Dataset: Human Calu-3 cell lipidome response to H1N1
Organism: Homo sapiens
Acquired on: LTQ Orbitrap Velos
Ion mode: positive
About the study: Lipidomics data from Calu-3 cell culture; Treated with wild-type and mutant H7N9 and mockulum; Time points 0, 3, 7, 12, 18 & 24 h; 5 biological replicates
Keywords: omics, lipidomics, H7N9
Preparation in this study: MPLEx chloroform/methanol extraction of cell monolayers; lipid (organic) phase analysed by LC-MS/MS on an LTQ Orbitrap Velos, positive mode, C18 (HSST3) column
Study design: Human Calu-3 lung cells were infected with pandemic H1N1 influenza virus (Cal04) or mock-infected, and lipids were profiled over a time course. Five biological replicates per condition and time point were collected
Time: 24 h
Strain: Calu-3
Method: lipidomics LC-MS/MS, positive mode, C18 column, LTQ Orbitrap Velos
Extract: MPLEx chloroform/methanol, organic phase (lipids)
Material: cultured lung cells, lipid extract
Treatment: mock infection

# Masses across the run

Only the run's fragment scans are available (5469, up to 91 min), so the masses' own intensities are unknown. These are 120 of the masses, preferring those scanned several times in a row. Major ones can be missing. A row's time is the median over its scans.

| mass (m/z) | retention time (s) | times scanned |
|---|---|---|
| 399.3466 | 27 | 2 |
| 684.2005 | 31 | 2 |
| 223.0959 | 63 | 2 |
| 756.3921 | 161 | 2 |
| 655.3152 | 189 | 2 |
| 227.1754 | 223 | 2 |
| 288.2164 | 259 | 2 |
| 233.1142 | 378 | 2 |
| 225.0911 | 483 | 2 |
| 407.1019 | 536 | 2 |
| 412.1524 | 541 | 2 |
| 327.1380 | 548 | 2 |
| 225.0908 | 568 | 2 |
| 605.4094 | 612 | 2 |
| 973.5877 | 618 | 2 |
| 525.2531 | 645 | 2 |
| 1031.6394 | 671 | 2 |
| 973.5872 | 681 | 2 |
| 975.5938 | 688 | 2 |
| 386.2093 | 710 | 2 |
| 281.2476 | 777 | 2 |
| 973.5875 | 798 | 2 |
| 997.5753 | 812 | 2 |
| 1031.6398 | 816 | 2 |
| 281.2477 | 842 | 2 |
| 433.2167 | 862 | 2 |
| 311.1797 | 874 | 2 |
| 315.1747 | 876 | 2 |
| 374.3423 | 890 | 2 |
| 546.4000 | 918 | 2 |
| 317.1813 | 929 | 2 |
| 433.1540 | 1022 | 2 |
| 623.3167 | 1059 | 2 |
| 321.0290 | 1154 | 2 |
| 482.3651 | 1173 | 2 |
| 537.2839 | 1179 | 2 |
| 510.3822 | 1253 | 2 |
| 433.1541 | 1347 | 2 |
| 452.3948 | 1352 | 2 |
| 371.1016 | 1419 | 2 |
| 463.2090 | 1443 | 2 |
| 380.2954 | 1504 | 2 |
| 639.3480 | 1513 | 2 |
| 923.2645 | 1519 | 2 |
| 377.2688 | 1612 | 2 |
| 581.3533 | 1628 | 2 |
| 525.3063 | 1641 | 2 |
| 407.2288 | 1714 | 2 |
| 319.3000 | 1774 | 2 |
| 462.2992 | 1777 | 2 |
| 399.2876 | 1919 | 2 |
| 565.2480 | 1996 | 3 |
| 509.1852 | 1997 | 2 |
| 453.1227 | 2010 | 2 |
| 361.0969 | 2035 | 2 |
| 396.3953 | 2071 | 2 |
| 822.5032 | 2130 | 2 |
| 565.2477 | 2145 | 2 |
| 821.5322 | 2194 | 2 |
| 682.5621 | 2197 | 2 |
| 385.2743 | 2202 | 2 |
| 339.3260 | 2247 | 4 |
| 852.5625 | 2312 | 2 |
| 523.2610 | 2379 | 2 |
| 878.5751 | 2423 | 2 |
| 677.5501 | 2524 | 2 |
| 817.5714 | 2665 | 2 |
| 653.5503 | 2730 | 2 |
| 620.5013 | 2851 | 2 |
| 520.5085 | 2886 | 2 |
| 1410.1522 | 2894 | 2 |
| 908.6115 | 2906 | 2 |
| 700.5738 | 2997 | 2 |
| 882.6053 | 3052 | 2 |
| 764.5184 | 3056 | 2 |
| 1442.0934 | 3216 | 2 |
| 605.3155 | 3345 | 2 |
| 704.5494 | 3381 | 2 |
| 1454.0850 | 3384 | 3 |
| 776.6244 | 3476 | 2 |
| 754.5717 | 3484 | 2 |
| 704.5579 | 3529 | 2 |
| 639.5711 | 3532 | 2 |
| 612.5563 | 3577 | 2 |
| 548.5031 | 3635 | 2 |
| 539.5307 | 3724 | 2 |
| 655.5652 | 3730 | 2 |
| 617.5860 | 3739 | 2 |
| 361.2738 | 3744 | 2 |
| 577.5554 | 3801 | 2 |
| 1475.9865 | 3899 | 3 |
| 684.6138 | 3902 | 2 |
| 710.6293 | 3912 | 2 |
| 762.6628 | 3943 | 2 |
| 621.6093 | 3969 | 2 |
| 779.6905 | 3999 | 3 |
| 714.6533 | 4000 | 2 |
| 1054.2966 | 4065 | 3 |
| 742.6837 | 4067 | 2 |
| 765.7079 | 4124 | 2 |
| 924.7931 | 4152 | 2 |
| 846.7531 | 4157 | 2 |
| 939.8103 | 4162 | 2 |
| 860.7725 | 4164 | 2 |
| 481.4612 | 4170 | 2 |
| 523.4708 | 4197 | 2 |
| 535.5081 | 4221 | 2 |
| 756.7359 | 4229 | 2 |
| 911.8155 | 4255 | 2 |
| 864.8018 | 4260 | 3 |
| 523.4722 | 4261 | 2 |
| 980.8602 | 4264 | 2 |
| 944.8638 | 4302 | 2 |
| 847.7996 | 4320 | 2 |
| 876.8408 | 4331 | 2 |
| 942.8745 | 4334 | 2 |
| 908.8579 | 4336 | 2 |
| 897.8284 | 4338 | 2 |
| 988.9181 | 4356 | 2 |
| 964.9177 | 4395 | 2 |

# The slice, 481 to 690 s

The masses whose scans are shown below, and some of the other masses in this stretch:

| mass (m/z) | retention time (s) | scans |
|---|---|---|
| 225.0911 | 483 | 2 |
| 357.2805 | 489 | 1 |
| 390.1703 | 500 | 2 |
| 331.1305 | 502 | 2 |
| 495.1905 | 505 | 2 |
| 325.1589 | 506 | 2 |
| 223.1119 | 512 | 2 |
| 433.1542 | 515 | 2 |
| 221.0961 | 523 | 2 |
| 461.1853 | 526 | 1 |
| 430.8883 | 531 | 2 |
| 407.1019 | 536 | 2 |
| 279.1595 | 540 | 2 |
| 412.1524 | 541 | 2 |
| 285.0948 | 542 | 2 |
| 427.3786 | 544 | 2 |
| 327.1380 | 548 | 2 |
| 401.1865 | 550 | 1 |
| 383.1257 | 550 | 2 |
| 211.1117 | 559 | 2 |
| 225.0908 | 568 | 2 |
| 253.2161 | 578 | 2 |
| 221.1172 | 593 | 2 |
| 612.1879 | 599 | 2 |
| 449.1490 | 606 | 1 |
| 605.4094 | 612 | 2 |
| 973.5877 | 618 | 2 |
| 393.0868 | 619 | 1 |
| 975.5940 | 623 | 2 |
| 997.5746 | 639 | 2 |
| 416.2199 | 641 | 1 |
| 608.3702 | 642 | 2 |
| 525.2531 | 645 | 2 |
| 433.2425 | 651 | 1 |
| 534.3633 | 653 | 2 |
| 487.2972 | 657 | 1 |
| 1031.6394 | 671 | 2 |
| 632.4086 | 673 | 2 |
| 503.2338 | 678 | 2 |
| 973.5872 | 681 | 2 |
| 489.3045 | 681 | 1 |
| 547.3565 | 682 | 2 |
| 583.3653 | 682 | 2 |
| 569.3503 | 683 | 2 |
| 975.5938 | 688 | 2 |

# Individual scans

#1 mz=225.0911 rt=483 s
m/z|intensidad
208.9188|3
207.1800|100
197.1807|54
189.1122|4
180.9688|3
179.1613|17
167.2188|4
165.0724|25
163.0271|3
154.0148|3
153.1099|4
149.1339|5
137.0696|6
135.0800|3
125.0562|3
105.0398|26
Ion formula C15H13O2+; adduct and structure open. A better scan would help confirm this. Some main peaks are unassigned, so the spectrum may be mixed.

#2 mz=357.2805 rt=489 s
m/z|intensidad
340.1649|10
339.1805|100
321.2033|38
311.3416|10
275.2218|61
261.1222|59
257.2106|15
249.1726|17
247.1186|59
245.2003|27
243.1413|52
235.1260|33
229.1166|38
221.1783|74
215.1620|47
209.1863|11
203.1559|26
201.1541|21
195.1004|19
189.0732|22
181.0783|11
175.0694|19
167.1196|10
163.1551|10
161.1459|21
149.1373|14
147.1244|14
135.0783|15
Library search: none. No confident formula. Fragments with one fitting formula: 163.1551 C6H19N4O+, 147.1244 C5H15N4O+.

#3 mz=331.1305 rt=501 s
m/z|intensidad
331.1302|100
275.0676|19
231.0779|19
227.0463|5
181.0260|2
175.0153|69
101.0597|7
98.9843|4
Tentative composition C15H24O6P+. (p = 0.50).
Possible structures for C15H23O6P [M+H]+ (probability): CCCCOP(=O)(OCC1(CO)COC1)Oc1ccccc1 (in silico): 0.15; none of these: 0.85
Peak assignments: 98.9843 = H4O4P+; 101.0597 = C5H9O2+; 175.0153 = C6H8O4P+; 227.0463 = C10H12O4P+; 231.0779 = C10H16O4P+; 275.0676 = C11H16O6P+; 331.1302 = C15H24O6P+ precursor

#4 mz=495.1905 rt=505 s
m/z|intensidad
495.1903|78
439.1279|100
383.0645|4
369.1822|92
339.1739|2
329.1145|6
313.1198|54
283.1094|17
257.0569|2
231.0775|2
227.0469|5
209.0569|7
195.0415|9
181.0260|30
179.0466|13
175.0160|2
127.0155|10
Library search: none. Tentative formulas, best first: C21H37O9P2+, score 0.63. If right, neutral C21H36O9P2, [M+H]+. If C21H37O9P2+: assigned ions: 439.1279 C17H29O9P2+, 383.0645 C13H21O9P2+, 369.1822 C19H30O5P+, 329.1145 C15H22O6P+, 313.1198 C15H22O5P+, 283.1094 C14H20O4P+, 227.0469 C10H12O4P+, 209.0569 C7H14O5P+, 195.0415 C6H12O5P+, 181.0260 C5H10O5P+, 179.0466 C6H12O4P+, 127.0155 C2H8O4P+. Precursor loses C4H8 to 439.1279.

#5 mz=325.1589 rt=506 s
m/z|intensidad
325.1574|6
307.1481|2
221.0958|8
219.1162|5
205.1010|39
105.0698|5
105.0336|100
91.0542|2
Ion formula C24H21O+; adduct and structure open. (p = 0.95).
Peak assignments: 105.0336 = C7H5O+; 105.0698 = C8H9+; 205.1010 = C16H13+; 219.1162 = C17H15+; 221.0958 = C16H13O+; 325.1574 = C24H21O+ precursor

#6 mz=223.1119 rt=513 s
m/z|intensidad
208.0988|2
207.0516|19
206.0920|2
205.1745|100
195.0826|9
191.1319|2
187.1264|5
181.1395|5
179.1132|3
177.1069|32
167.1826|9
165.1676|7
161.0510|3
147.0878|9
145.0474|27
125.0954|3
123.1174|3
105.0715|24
Ion formula C16H15O+; adduct and structure open. A better scan would help confirm this. Some main peaks are unassigned, so the spectrum may be mixed.

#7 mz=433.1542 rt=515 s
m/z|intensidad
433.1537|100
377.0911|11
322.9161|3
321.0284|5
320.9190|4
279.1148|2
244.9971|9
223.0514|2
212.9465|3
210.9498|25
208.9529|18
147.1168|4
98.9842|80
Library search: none. No confident formula. Precursor loses C4H8 to 377.0911. Fragments with one fitting formula: 147.1168 C11H15+.

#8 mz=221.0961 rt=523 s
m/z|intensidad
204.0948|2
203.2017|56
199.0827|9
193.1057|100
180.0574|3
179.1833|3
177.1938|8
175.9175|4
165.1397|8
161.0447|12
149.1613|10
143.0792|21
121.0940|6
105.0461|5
Ion formula C16H13O+; adduct and structure open. A better scan would help confirm this. Some main peaks are unassigned, so the spectrum may be mixed.

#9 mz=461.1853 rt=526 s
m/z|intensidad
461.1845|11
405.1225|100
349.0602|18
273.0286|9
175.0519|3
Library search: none. Tentative formulas, best first: C21H35O7P2+, score 0.38. Precursor loses C4H8 to 405.1225.

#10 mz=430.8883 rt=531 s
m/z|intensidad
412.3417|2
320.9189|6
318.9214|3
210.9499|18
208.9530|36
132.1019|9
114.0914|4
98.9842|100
Reads as inorganic or metal-containing ion. (p = 0.80)

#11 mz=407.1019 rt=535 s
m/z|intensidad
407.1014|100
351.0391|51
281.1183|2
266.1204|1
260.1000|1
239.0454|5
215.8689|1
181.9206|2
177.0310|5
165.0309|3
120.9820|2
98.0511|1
Tentative composition C16H25O8P2+. (p = 0.61).
Possible structures for C16H24O8P2 [M+H]+ (probability): COP1(=O)OCC2(CO1)COP(=O)(Oc1ccc(C(C)(C)C)cc1)OC2 (in silico): 0.14; none of these: 0.86
Peak assignments: 165.0309 = C5H10O4P+; 177.0310 = C6H10O4P+; 239.0454 = C4H17O7P2+; 351.0391 = C12H17O8P2+; 407.1014 = C16H25O8P2+ precursor

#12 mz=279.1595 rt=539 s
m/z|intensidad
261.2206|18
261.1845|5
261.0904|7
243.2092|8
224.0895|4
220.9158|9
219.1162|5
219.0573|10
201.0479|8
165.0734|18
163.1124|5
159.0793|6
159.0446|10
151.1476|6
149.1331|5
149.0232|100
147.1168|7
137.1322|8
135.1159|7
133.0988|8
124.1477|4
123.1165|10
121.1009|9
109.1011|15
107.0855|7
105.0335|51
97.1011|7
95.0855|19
[M+H]+ of C16H22O4; a weak lead is Dibutyl phthalate, CCCCOC(=O)c1ccccc1C(=O)OCCCC or something close to it. (p = 0.56). Likely class: Benzene and substituted derivatives.
Possible structures for C16H22O4 [M+H]+ (probability): Dibutyl phthalate, CCCCOC(=O)c1ccccc1C(=O)OCCCC: 0.09; Diisobutyl phthalate, CC(C)COC(=O)c1ccccc1C(=O)OCC(C)C: 0.03; none of these: 0.88
Peak assignments: 95.0855 = C7H11+; 97.1011 = C7H13+; 105.0335 = C7H5O+; 107.0855 = C8H11+; 109.1011 = C8H13+; 121.1009 = C9H13+; 123.1165 = C9H15+; 135.1159 = C10H15+; 137.1322 = C10H17+; 147.1168 = C11H15+; 149.0232 = C8H5O3+; 149.1331 = C11H17+; 151.1476 = C11H19+; 163.1124 = C11H15O+

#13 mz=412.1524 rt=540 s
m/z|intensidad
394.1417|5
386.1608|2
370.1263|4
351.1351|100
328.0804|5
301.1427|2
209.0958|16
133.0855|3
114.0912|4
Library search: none. Tentative formulas, best first: C19H27NO7P+, score 0.82. If right, neutral C19H26NO7P, [M+H]+. If C19H27NO7P+: fragment formulas: 394.1417 C19H25NO6P+, 351.1351 C18H24O5P+, 209.0958 C15H13O+.

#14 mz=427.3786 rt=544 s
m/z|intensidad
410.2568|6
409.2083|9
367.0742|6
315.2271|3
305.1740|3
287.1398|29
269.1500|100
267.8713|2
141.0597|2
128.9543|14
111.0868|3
Ion formula C26H51O4+; adduct and structure open. A better scan would help confirm this. Some main peaks are unassigned, so the spectrum may be mixed.

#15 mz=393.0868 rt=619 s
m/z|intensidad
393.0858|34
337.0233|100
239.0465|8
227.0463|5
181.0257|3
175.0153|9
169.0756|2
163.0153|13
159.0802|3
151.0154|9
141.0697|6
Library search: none. No confident formula. Precursor loses C4H8 to 337.0233. Fragments with one fitting formula: 141.0697 C11H9+.

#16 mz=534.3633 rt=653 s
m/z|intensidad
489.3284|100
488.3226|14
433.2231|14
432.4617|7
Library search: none. Tentative formulas, best first: C27H52NO9+, score 0.37. Precursor loses C2H6O to 488.3226.

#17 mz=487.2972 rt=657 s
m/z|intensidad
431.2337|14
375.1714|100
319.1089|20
Ion C29H44O4P+, likely [M+H]+ of C29H43O4P; structure open. (p = 0.94). Likely class: Organic phosphoric acids and derivatives.
Possible structures for C29H43O4P [M+H]+ (probability): CC(C)(C)c1cc2c(c(C(C)(C)C)c1)OP(=O)(O)Oc1c(cc(C(C)(C)C)cc1C(C)(C)C)C2: 0.48; CC(C)(C)c1ccc2c(C(C)(C)C)c1Cc1c(C(C)(C)C)ccc(c1C(C)(C)C)OP(=O)(O)O2: 0.04; COP1(=O)Oc2c(cc(C(C)(C)C)cc2C(C)(C)C)-c2cc(C(C)(C)C)cc(C(C)(C)C)c2O1: 0.04; CC(C)(C)c1cc2c(c(C(C)(C)C)c1)Cc1c(cc(C(C)(C)C)cc1C(C)(C)C)OP(=O)(O)O2: 0.04; none of these: 0.40
Peak assignments: 319.1089 = C17H20O4P+; 375.1714 = C21H28O4P+; 431.2337 = C25H36O4P+

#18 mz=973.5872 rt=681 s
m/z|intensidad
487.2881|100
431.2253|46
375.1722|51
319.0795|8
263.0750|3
Tentative composition C58H87O8P2+. A better scan would help confirm this. (p = 0.82).
Peak assignments: 375.1722 = C21H28O4P+

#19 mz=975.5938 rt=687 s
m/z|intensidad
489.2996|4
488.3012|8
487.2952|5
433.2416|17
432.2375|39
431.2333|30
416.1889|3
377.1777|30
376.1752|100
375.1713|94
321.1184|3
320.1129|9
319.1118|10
Tentative composition C58H87O8P2+. What was isolated is the M+2 isotope of that ion.

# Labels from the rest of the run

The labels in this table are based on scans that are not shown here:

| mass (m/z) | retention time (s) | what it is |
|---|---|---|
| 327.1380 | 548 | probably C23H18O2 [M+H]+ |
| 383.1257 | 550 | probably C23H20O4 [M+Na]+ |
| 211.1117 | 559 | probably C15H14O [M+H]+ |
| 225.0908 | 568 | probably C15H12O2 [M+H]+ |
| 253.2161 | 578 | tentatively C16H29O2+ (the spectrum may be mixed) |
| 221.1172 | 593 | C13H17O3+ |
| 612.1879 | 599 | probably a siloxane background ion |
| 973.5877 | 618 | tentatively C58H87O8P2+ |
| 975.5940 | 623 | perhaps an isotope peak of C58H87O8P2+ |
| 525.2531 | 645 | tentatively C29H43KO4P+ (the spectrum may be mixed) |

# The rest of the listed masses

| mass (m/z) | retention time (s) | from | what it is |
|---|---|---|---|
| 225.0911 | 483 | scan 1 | probably C15H13O2+ (the spectrum may be mixed) |
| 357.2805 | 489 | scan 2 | no label |
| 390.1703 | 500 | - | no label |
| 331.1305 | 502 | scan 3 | tentatively C15H24O6P+ |
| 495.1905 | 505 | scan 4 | no label |
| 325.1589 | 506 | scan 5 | C24H21O+ |
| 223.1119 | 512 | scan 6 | probably C16H15O+ (the spectrum may be mixed) |
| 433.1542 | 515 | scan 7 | no label |
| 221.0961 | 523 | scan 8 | probably C16H13O+ (the spectrum may be mixed) |
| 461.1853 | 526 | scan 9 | no label |
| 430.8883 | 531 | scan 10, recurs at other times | probably an inorganic or metal-containing ion (perhaps background, or a peak's tail) |
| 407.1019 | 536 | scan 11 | tentatively C16H25O8P2+ |
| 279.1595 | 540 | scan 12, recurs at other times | tentatively Dibutyl phthalate or an isomer, C16H22O4 [M+H]+, usually a lab contaminant (perhaps background, or a peak's tail) |
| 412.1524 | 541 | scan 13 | no label |
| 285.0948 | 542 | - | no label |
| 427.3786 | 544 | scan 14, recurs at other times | probably C26H51O4+ (the spectrum may be mixed) (perhaps background, or a peak's tail) |
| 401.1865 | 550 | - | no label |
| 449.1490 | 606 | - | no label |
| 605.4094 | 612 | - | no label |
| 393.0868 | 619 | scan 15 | no label |
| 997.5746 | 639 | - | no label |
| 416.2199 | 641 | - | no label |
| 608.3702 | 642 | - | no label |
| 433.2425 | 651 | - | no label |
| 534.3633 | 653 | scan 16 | no label |
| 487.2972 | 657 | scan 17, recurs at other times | probably C29H43O4P [M+H]+ (perhaps background, or a peak's tail) |
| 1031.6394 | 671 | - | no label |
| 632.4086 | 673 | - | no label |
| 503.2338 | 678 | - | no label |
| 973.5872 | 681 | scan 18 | tentatively C58H87O8P2+ |
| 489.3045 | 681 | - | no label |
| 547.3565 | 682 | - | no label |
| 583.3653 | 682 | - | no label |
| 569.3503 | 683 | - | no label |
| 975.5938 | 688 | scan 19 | perhaps an isotope peak of C58H87O8P2+ |